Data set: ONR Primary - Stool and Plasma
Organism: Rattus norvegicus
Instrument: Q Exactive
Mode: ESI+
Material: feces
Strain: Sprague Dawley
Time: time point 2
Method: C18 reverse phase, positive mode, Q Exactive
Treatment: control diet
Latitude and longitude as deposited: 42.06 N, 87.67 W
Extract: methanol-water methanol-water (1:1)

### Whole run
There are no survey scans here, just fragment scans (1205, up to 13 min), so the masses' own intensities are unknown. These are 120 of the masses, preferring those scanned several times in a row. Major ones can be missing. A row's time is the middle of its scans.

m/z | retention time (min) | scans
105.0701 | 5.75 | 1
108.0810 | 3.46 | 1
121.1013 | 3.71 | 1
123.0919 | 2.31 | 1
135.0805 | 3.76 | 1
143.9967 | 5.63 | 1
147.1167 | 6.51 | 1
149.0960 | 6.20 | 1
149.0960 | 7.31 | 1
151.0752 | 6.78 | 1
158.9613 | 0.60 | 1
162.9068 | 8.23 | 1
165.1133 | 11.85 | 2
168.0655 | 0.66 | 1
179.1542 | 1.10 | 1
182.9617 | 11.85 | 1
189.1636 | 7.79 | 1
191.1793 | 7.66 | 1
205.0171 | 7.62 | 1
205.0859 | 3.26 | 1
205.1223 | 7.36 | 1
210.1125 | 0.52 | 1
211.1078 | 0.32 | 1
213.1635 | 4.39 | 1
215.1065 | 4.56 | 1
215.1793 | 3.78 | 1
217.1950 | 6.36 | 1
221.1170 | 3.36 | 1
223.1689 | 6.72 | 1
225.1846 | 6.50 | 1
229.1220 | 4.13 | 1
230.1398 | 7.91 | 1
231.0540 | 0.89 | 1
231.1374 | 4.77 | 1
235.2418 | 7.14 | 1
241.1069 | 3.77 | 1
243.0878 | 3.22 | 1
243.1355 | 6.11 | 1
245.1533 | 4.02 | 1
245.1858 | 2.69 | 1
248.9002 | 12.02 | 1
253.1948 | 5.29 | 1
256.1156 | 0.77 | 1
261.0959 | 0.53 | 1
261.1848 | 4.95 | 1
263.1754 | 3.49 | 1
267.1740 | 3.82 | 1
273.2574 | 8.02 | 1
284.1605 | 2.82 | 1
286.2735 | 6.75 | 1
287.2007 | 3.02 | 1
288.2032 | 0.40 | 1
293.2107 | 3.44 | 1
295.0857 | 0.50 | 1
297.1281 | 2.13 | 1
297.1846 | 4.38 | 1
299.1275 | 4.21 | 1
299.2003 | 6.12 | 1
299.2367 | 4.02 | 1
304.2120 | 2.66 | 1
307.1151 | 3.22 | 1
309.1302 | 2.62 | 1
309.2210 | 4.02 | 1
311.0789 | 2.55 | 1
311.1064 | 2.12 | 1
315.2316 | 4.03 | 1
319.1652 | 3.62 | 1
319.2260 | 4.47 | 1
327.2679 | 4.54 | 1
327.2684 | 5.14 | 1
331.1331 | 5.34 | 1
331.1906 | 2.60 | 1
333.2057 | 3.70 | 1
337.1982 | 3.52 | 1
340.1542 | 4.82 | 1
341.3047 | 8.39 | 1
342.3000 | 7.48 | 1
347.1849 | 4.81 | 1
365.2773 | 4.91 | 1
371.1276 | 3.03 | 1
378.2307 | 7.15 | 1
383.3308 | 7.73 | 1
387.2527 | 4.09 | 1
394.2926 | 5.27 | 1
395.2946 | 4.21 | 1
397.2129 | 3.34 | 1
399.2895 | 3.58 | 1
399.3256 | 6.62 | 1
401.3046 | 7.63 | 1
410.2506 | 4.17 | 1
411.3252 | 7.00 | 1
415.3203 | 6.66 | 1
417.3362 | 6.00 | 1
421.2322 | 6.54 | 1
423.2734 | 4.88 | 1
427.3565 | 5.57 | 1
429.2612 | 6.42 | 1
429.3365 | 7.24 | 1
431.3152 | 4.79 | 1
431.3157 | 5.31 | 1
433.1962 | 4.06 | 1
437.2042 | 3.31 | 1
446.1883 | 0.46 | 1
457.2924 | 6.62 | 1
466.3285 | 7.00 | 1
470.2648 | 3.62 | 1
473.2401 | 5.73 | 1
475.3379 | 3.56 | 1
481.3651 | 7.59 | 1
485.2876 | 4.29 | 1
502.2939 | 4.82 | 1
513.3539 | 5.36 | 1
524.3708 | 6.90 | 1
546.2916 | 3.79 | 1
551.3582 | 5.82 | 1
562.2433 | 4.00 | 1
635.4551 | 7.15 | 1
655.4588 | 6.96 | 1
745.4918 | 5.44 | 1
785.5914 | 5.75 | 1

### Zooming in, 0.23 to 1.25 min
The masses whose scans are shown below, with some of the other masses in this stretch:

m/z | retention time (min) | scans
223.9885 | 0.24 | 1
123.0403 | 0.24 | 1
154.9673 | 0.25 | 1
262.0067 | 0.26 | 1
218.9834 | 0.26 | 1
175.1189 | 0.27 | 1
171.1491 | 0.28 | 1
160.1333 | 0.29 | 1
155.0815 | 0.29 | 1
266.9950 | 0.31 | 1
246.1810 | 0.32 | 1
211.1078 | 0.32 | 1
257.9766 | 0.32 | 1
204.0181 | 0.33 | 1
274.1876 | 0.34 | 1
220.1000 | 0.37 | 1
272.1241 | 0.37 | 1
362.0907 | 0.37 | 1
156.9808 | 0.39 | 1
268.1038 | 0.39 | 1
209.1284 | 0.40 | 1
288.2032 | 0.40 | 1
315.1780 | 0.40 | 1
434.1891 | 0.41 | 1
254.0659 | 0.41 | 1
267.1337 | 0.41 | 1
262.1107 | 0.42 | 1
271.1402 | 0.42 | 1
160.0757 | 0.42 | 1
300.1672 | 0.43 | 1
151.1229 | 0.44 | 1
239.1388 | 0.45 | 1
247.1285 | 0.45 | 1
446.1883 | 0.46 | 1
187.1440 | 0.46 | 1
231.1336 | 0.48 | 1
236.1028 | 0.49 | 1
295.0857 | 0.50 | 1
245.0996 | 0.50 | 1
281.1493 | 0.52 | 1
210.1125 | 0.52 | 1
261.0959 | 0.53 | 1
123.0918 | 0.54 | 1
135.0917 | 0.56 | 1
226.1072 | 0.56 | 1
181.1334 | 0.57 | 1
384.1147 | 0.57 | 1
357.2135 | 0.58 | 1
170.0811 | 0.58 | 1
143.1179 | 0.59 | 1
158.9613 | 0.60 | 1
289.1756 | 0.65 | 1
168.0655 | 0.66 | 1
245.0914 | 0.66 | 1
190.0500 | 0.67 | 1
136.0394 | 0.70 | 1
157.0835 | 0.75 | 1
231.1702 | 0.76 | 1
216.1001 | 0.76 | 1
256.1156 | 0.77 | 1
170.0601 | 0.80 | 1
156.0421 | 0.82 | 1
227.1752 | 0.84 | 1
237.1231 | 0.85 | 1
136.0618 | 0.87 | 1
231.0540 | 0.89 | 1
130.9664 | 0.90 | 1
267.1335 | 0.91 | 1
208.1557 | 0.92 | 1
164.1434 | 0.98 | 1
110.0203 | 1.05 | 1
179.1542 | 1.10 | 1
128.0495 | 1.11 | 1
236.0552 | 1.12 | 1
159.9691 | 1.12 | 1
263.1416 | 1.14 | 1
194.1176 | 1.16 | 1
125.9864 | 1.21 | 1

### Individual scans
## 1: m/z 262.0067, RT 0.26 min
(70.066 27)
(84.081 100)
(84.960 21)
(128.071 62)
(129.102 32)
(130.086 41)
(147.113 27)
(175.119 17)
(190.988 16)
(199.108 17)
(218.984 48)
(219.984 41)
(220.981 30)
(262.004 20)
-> Unknown.

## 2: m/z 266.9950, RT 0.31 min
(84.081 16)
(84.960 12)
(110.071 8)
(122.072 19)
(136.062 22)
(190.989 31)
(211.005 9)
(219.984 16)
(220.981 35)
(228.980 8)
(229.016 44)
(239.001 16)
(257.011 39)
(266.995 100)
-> Precursor loses CO to 239.001.

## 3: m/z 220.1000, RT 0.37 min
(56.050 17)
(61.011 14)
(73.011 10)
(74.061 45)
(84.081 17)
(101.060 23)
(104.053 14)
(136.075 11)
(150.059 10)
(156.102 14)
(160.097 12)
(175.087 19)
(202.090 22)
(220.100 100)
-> C9H18NO3S+; most likely C9H17NO3S as [M+H]+. No structure assigned. Class: Carboxylic acids and derivatives.
Peak formulas, by exact mass: 56.050 C3H6N+; 61.011 C2H5S+; 73.011 C3H5S+; 74.061 C3H8NO+; 84.081 C5H10N+; 101.060 C5H9O2+; 104.053 C4H10NS+; 136.075 C8H10NO+; 150.059 C5H12NO2S+ loss of C4H6O; 156.102 C8H14NO2+ loss of CH4OS; 160.097 C7H14NO3+ loss of C2H4S; 202.090 C9H16NO2S+ loss of H2O; 220.100 C9H18NO3S+ precursor

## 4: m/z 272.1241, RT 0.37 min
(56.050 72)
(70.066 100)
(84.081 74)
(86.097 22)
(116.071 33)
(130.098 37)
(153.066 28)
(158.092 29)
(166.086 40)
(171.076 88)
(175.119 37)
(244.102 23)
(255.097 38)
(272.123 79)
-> The ion is C11H18N3O5+.
Peak formulas, by exact mass: 56.050 C3H6N+; 70.066 C4H8N+; 84.081 C5H10N+; 86.097 C5H12N+; 116.071 C5H10NO2+; 130.098 C5H12N3O+; 153.066 C7H9N2O2+; 158.092 C6H12N3O2+; 166.086 C9H12NO2+; 171.076 C7H11N2O3+; 272.123 C11H18N3O5+ precursor

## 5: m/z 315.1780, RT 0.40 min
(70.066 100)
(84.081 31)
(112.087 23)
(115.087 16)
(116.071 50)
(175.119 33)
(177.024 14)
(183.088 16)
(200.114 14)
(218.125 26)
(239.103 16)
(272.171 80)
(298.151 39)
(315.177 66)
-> C12H23N6O4+; most likely C12H22N6O4 as [M+H]+. No structure assigned. Class: Polypeptides.
Peak formulas, by exact mass: 70.066 C4H8N+; 84.081 C5H10N+; 112.087 C5H10N3+; 115.087 C5H11N2O+; 116.071 C5H10NO2+; 175.119 C6H15N4O2+; 183.088 C7H11N4O2+; 200.114 C7H14N5O2+; 218.125 C7H16N5O3+ loss of C5H7NO; 272.171 C11H22N5O3+ loss of HNCO; 298.151 C12H20N5O4+ loss of NH3; 315.177 C12H23N6O4+ precursor

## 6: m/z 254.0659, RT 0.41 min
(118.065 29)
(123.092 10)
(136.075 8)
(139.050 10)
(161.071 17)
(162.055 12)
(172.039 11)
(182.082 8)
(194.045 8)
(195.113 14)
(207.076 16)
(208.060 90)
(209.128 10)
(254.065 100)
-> C11H12NO6+; most likely C11H11NO6 as [M+H]+. No structure assigned.
Peak formulas, by exact mass: 118.065 C8H8N+; 136.075 C8H10NO+; 162.055 C9H8NO2+ loss of C2H4O4; 172.039 C10H6NO2+; 182.082 C9H12NO3+ loss of C2O3; 194.045 C9H8NO4+ loss of C2H4O2; 208.060 C10H10NO4+ loss of CH2O2; 254.065 C11H12NO6+ precursor

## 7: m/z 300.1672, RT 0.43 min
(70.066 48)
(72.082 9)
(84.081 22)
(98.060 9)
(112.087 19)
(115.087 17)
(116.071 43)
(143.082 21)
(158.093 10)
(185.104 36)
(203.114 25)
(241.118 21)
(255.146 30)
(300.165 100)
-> C12H22N5O4+; most likely C12H21N5O4 as [M+H]+. No structure assigned.
Chance of each structure for C12H21N5O4 [M+H]+: 0.15 N=C(N)NCCCC(NC=O)C(=O)N1CCCC1C(=O)O (in silico); 0.85 not listed
Peak formulas, by exact mass: 70.066 C4H8N+; 72.082 C4H10N+; 84.081 C5H10N+; 98.060 C5H8NO+; 112.087 C5H10N3+; 115.087 C5H11N2O+; 116.071 C5H10NO2+; 143.082 C6H11N2O2+; 158.093 C6H12N3O2+; 185.104 C7H13N4O2+; 203.114 C7H15N4O3+ loss of C5H7NO; 241.118 C11H17N2O4+ loss of CH5N3; 255.146 C11H19N4O3+ loss of CH3NO; 300.165 C12H22N5O4+ precursor

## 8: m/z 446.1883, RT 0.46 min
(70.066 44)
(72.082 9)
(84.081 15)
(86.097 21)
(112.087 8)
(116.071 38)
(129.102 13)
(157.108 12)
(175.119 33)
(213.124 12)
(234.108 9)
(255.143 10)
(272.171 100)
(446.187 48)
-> C17H28N5O9+; most likely C17H27N5O9 as [M+H]+. No structure assigned.
Peak formulas, by exact mass: 70.066 C4H8N+; 72.082 C4H10N+; 84.081 C5H10N+; 86.097 C5H12N+; 112.087 C5H10N3+; 116.071 C5H10NO2+; 129.102 C6H13N2O+; 157.108 C6H13N4O+; 175.119 C6H15N4O2+; 213.124 C10H17N2O3+; 234.108 C8H16N3O5+; 255.143 C10H23O7+; 272.171 C11H22N5O3+; 446.187 C17H28N5O9+ precursor

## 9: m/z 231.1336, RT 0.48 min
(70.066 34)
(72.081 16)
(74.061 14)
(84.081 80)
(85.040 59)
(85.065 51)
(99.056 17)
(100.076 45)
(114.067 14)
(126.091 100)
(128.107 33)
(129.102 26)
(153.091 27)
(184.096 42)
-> [M+H]+ of C10H18N2O4; best candidate, uncertain: N,N'-Diacetyl-lysine, CC(=O)NCCCCC(NC(C)=O)C(=O)O.
Chance of each structure for C10H18N2O4 [M+H]+: 0.67 N,N'-Diacetyl-lysine, CC(=O)NCCCCC(NC(C)=O)C(=O)O; 0.33 not listed
Peak formulas, by exact mass: 70.066 C4H8N+; 72.081 C4H10N+; 74.061 C3H8NO+; 84.081 C5H10N+; 85.040 C3H5N2O+; 85.065 C5H9O+; 99.056 C4H7N2O+; 100.076 C5H10NO+; 126.091 C7H12NO+; 128.107 C7H14NO+; 129.102 C6H13N2O+; 153.091 C9H13O2+ loss of CH6N2O2

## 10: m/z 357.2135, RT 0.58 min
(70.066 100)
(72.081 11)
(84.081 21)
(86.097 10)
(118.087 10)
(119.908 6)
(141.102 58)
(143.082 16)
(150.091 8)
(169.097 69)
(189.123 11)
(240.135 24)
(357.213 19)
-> C16H29N4O5+; most likely C16H28N4O5 as [M+H]+. No structure assigned. Class: Polypeptides.
Chance of each structure for C16H28N4O5 [M+H]+: 0.22 CC(NC(=O)C(C)NC(=O)C1CCCN1)C(=O)NC(C(=O)O)C(C)C (in silico); 0.78 not listed
Peak formulas, by exact mass: 70.066 C4H8N+; 72.081 C4H10N+; 84.081 C5H10N+; 86.097 C5H12N+; 118.087 C5H12NO2+; 141.102 C7H13N2O+; 143.082 C6H11N2O2+; 150.091 C9H12NO+; 169.097 C8H13N2O2+; 189.123 C8H17N2O3+; 240.135 C11H18N3O3+; 357.213 C16H29N4O5+ precursor

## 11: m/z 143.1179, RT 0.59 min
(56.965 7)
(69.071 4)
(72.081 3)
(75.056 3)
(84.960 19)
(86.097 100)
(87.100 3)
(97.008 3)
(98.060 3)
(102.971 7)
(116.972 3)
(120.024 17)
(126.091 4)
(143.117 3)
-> The ion is C7H15N2O+. Class: Carboxylic acids and derivatives.
Peak formulas, by exact mass: 86.097 C5H12N+ loss of C2H3NO; 143.117 C7H15N2O+ precursor

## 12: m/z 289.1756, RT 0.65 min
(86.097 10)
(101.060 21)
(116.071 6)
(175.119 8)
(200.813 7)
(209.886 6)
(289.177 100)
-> Best ion formula, uncertain: C13H25N2O5+. This ion alone may not settle the call.
Peak formulas, by exact mass: 86.097 C5H12N+; 101.060 C5H9O2+; 116.071 C5H10NO2+; 289.177 C13H25N2O5+ precursor

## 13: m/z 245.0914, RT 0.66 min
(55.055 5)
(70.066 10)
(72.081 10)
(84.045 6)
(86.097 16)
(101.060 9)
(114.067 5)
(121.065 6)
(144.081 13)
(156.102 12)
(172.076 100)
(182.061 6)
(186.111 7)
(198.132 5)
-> C13H13N2O3+; most likely C13H12N2O3 as [M+H]+. No structure assigned.
Chance of each structure for C13H12N2O3 [M+H]+: 0.23 O=Cn1c2c(c3ccccc31)CC(C(=O)O)NC2; 0.06 O=C1Cc2[nH]c3ccccc3c2CC(C(=O)O)N1; 0.05 O=CC1NC(C(=O)O)Cc2c1[nH]c1ccccc21 (in silico); 0.04 O=C1C=C2C=CC=C3NC=C(CC(C(=O)O)N1)C23; 0.62 not listed
Peak formulas, by exact mass: 55.055 C4H7+; 70.066 C4H8N+; 84.045 C4H6NO+; 101.060 C5H9O2+; 121.065 C8H9O+; 144.081 C10H10N+; 172.076 C11H10NO+ loss of C2H3NO2; 182.061 C12H8NO+ loss of CH5NO2

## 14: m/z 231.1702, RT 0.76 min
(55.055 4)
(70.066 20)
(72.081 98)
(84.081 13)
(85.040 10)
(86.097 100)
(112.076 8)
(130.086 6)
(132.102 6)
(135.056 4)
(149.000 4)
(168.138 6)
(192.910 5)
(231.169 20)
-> Level 3: C11H22N2O3 | [M+H]+ | ValylIsoleucine or isomer | NC(C(=O)NC(C(=O)O)C(C)CC)C(C)C.
Peak formulas, by exact mass: 55.055 C4H7+; 70.066 C4H8N+; 72.081 C4H10N+; 84.081 C5H10N+; 86.097 C5H12N+; 132.102 C6H14NO2+ loss of C5H9NO; 231.169 C11H23N2O3+ precursor

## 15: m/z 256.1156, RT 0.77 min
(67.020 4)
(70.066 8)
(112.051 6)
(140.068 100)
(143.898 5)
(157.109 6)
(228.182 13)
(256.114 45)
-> Low-mass fragments fit 157.109 C6H13N4O+, 112.051 C4H6N3O+, 70.066 C4H8N+.

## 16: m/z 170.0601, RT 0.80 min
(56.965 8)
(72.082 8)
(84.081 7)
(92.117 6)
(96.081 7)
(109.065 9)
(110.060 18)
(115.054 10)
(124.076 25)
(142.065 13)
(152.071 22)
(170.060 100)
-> The ion is C11H8NO+. May be an in-source fragment.

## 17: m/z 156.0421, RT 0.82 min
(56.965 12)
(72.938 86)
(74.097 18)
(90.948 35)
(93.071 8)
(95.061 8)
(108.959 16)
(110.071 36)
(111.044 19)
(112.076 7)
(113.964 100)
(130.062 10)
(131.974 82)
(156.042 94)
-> Low-mass fragments fit 111.044 C6H7O2+.

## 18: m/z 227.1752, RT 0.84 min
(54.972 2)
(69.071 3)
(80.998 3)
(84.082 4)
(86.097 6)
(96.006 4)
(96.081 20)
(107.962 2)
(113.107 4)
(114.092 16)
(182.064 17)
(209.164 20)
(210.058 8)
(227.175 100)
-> The ion is C12H23N2O2+.
Peak formulas, by exact mass: 69.071 C5H9+; 80.998 C4HO2+; 84.082 C5H10N+; 86.097 C5H12N+; 96.081 C6H10N+; 113.107 C6H13N2+; 114.092 C6H12NO+; 227.175 C12H23N2O2+ precursor

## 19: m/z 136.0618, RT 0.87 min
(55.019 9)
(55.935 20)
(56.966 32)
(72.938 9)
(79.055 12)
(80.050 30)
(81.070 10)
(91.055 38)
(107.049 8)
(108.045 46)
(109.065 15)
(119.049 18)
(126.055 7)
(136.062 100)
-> Best ion formula, uncertain: C5H6N5+. A better scan would help confirm this.

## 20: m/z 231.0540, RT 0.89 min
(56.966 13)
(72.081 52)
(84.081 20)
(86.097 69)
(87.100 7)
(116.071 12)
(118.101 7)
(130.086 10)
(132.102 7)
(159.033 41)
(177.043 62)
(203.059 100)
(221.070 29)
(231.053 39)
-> Precursor loses CO to 203.059. Low-mass fragments fit 130.086 C6H12NO2+, 116.071 C5H10NO2+, 84.081 C5H10N+, 72.081 C4H10N+.

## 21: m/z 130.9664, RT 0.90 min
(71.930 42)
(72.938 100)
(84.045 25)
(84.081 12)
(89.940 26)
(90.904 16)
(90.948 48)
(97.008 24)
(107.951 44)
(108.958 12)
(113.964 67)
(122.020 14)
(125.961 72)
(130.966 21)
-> Likely inorganic or metal-containing ion.

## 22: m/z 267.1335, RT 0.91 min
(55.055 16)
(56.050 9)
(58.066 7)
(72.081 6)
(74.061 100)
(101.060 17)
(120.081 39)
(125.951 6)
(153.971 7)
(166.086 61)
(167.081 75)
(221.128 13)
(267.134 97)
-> Tentatively H-Thr-Phe-OH, CC(O)C(N)C(=O)NC(Cc1ccccc1)C(=O)O or a related isomer (C13H18N2O4, [M+H]+). Class: Carboxylic acids and derivatives.
Peak formulas, by exact mass: 55.055 C4H7+; 56.050 C3H6N+; 58.066 C3H8N+; 72.081 C4H10N+; 74.061 C3H8NO+; 101.060 C5H9O2+; 120.081 C8H10N+; 166.086 C9H12NO2+; 167.081 C8H11N2O2+; 221.128 C12H17N2O2+ loss of CH2O2; 267.134 C13H19N2O4+ precursor

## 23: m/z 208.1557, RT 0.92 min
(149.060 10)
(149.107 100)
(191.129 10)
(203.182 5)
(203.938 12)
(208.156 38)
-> C10H18N5+; most likely C10H17N5 as [M+H]+. No structure assigned.
Chance of each structure for C10H17N5 [M+H]+: 0.16 2-[4-(pyridin-2-ylamino)butyl]guanidine, NC(N)=NCCCCNc1ccccn1; 0.03 Cc1cc(N)nc(CCCN=C(N)N)c1 (in silico); 0.81 not listed
Peak formulas, by exact mass: 149.107 C9H13N2+ loss of CH5N3; 191.129 C10H15N4+ loss of NH3; 208.156 C10H18N5+ precursor

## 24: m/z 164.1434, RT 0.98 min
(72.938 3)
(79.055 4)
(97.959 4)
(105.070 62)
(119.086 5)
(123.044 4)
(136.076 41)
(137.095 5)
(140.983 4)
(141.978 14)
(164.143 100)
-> The ion is C11H18N+. Class: Benzene and substituted derivatives.
Peak formulas, by exact mass: 79.055 C6H7+ loss of C5H11N; 105.070 C8H9+ loss of C3H9N; 119.086 C9H11+ loss of C2H7N; 164.143 C11H18N+ precursor

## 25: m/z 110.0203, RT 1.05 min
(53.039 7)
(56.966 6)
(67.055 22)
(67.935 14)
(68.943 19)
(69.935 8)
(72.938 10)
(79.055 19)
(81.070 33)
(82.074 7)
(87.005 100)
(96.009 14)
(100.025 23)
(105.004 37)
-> Likely inorganic or metal-containing ion. A better scan would help confirm this.

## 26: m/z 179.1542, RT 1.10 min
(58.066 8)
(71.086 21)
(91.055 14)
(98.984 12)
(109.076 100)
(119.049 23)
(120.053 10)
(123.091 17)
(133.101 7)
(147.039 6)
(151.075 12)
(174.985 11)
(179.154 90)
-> C11H19N2+; most likely C11H18N2 as [M+H]+. No structure assigned.
Chance of each structure for C11H18N2 [M+H]+: 0.09 4-N-pentan-2-ylbenzene-1,4-diamine, CCCC(C)Nc1ccc(N)cc1; 0.04 2-N-pentan-2-ylbenzene-1,2-diamine, CCCC(C)Nc1ccccc1N; 0.87 not listed
Peak formulas, by exact mass: 58.066 C3H8N+; 71.086 C5H11+; 91.055 C7H7+ loss of C4H12N2; 109.076 C6H9N2+ loss of C5H10; 123.091 C7H11N2+ loss of C4H8; 133.101 C10H13+ loss of CH6N2; 179.154 C11H19N2+ precursor

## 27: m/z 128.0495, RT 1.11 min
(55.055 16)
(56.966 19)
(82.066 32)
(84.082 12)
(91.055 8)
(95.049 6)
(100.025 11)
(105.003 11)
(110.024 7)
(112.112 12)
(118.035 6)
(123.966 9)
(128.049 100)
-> Best ion formula, uncertain: C9H6N+. This ion alone may not settle the call.

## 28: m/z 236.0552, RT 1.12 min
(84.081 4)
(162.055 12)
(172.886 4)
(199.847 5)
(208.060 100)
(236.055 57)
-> C11H10NO5+; most likely C11H9NO5 as [M+H]+. No structure assigned.
Chance of each structure for C11H9NO5 [M+H]+: 0.24 O=C(O)c1cc(=O)c2c(CO)ccc(O)c2[nH]1; 0.09 O=C1CCn2c1cc1c(c2=O)COC(=O)C1O; 0.06 5,6-dimethoxy-2,3-dioxoindole-1-carbaldehyde, COc1cc2c(cc1OC)N(C=O)C(=O)C2=O; 0.61 not listed
Peak formulas, by exact mass: 162.055 C9H8NO2+ loss of C2H2O3; 208.060 C10H10NO4+ loss of CO; 236.055 C11H10NO5+ precursor

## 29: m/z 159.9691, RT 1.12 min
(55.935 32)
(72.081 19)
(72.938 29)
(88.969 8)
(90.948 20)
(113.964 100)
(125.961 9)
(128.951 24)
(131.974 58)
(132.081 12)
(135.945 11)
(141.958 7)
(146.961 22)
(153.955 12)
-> Likely inorganic or metal-containing ion.

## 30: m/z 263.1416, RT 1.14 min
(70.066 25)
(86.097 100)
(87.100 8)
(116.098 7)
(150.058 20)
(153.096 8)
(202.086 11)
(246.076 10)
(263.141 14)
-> Likely Leu-met, CSCCC(NC(=O)C(N)CC(C)C)C(=O)O or a close isomer (C11H22N2O3S, [M+H]+).
Chance of each structure for C11H22N2O3S [M+H]+: 0.18 Leu-met, CSCCC(NC(=O)C(N)CC(C)C)C(=O)O; 0.10 H-Ile-Met-OH, CCC(C)C(N)C(=O)NC(CCSC)C(=O)O; 0.72 not listed
Peak formulas, by exact mass: 70.066 C4H8N+; 86.097 C5H12N+; 150.058 C5H12NO2S+; 263.141 C11H23N2O3S+ precursor

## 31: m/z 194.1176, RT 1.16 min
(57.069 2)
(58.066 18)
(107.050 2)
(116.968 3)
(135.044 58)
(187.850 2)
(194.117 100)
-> [M]+ of C11H16NO2; best candidate, uncertain: (4-carboxyphenyl)methyl-trimethylazanium, C[N+](C)(C)Cc1ccc(C(=O)O)cc1.
Chance of each structure for C11H16NO2 [M]+: 0.58 (4-carboxyphenyl)methyl-trimethylazanium, C[N+](C)(C)Cc1ccc(C(=O)O)cc1; 0.06 (3-carboxyphenyl)methyl-trimethylazanium, C[N+](C)(C)Cc1cccc(C(=O)O)c1; 0.36 not listed
Peak formulas, by exact mass: 58.066 C3H8N+; 135.044 C8H7O2+ loss of C3H9N; 194.117 C11H16NO2+ precursor

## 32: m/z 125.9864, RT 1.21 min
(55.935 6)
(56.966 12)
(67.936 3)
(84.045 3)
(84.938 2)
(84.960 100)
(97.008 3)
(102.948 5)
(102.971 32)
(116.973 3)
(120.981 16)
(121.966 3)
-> Reads as calcium adduct ion (CaC3H4NO2+).

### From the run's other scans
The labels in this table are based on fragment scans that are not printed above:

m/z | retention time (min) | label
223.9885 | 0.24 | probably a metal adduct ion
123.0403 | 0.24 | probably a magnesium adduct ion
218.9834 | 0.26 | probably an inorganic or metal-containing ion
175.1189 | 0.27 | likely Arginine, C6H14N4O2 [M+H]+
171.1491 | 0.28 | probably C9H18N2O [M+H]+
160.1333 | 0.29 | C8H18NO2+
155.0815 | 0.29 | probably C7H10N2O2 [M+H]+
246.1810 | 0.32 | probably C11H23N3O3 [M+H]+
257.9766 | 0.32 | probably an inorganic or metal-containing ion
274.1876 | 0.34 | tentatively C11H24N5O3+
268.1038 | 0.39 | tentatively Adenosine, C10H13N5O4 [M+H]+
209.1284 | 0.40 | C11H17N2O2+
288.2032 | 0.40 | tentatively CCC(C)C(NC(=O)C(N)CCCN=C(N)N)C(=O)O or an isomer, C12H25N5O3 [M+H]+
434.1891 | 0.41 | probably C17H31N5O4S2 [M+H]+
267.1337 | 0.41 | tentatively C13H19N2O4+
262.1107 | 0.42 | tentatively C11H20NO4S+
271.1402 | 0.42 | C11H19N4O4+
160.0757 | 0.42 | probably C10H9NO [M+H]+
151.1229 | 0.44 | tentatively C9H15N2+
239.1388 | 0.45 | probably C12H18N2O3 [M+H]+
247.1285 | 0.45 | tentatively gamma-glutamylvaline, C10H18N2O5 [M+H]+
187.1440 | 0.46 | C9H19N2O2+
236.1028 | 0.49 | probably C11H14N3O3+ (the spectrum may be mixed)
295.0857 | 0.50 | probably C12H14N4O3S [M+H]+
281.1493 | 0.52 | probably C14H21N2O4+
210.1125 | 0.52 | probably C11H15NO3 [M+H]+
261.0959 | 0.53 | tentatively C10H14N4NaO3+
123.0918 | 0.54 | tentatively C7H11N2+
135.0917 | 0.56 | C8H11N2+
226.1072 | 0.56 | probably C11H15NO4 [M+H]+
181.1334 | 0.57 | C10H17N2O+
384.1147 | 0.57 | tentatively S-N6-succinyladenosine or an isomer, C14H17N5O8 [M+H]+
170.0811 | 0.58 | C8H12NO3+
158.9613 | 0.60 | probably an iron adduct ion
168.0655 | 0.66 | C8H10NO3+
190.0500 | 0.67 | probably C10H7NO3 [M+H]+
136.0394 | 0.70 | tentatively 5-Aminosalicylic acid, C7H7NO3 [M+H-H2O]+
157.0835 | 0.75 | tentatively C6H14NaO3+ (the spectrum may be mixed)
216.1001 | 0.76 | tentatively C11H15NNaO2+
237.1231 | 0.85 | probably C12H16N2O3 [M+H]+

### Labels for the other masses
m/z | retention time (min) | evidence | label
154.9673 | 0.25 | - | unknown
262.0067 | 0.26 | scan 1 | unknown
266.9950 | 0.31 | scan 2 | unknown
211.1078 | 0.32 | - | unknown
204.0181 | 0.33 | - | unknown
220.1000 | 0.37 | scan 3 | probably C9H17NO3S [M+H]+
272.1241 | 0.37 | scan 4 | C11H18N3O5+
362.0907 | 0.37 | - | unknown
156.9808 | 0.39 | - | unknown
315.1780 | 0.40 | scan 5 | probably C12H22N6O4 [M+H]+
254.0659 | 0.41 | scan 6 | probably C11H11NO6 [M+H]+
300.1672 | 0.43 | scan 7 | probably C12H21N5O4 [M+H]+
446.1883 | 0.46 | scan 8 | probably C17H27N5O9 [M+H]+
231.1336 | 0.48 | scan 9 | tentatively N,N'-Diacetyl-lysine, C10H18N2O4 [M+H]+
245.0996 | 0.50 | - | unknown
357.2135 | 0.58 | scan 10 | probably C16H28N4O5 [M+H]+
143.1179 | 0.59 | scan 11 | C7H15N2O+
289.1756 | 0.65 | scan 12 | tentatively C13H25N2O5+
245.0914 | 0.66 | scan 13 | probably C13H12N2O3 [M+H]+
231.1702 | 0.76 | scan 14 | tentatively ValylIsoleucine or an isomer, C11H22N2O3 [M+H]+
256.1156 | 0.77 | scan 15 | unknown
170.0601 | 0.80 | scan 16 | probably C11H8NO+
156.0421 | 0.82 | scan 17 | unknown
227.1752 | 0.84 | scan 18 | C12H23N2O2+
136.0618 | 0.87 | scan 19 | tentatively C5H6N5+
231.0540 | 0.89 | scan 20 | unknown
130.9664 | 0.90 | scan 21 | probably an inorganic or metal-containing ion
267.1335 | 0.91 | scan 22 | tentatively H-Thr-Phe-OH or an isomer, C13H18N2O4 [M+H]+
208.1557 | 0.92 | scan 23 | probably C10H17N5 [M+H]+
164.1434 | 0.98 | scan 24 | C11H18N+
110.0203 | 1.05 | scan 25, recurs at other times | probably an inorganic or metal-containing ion (perhaps background, or a peak's tail)
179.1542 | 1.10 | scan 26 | probably C11H18N2 [M+H]+
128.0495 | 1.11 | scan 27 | tentatively C9H6N+
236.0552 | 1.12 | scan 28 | probably C11H9NO5 [M+H]+
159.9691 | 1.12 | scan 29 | probably an inorganic or metal-containing ion
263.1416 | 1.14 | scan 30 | likely Leu-met or an isomer, C11H22N2O3S [M+H]+
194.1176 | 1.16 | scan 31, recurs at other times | tentatively (4-carboxyphenyl)methyl-trimethylazanium, C11H16NO2 [M]+, usually a lab contaminant (perhaps background, or a peak's tail)
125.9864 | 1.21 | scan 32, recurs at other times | probably a calcium adduct ion (perhaps background, or a peak's tail)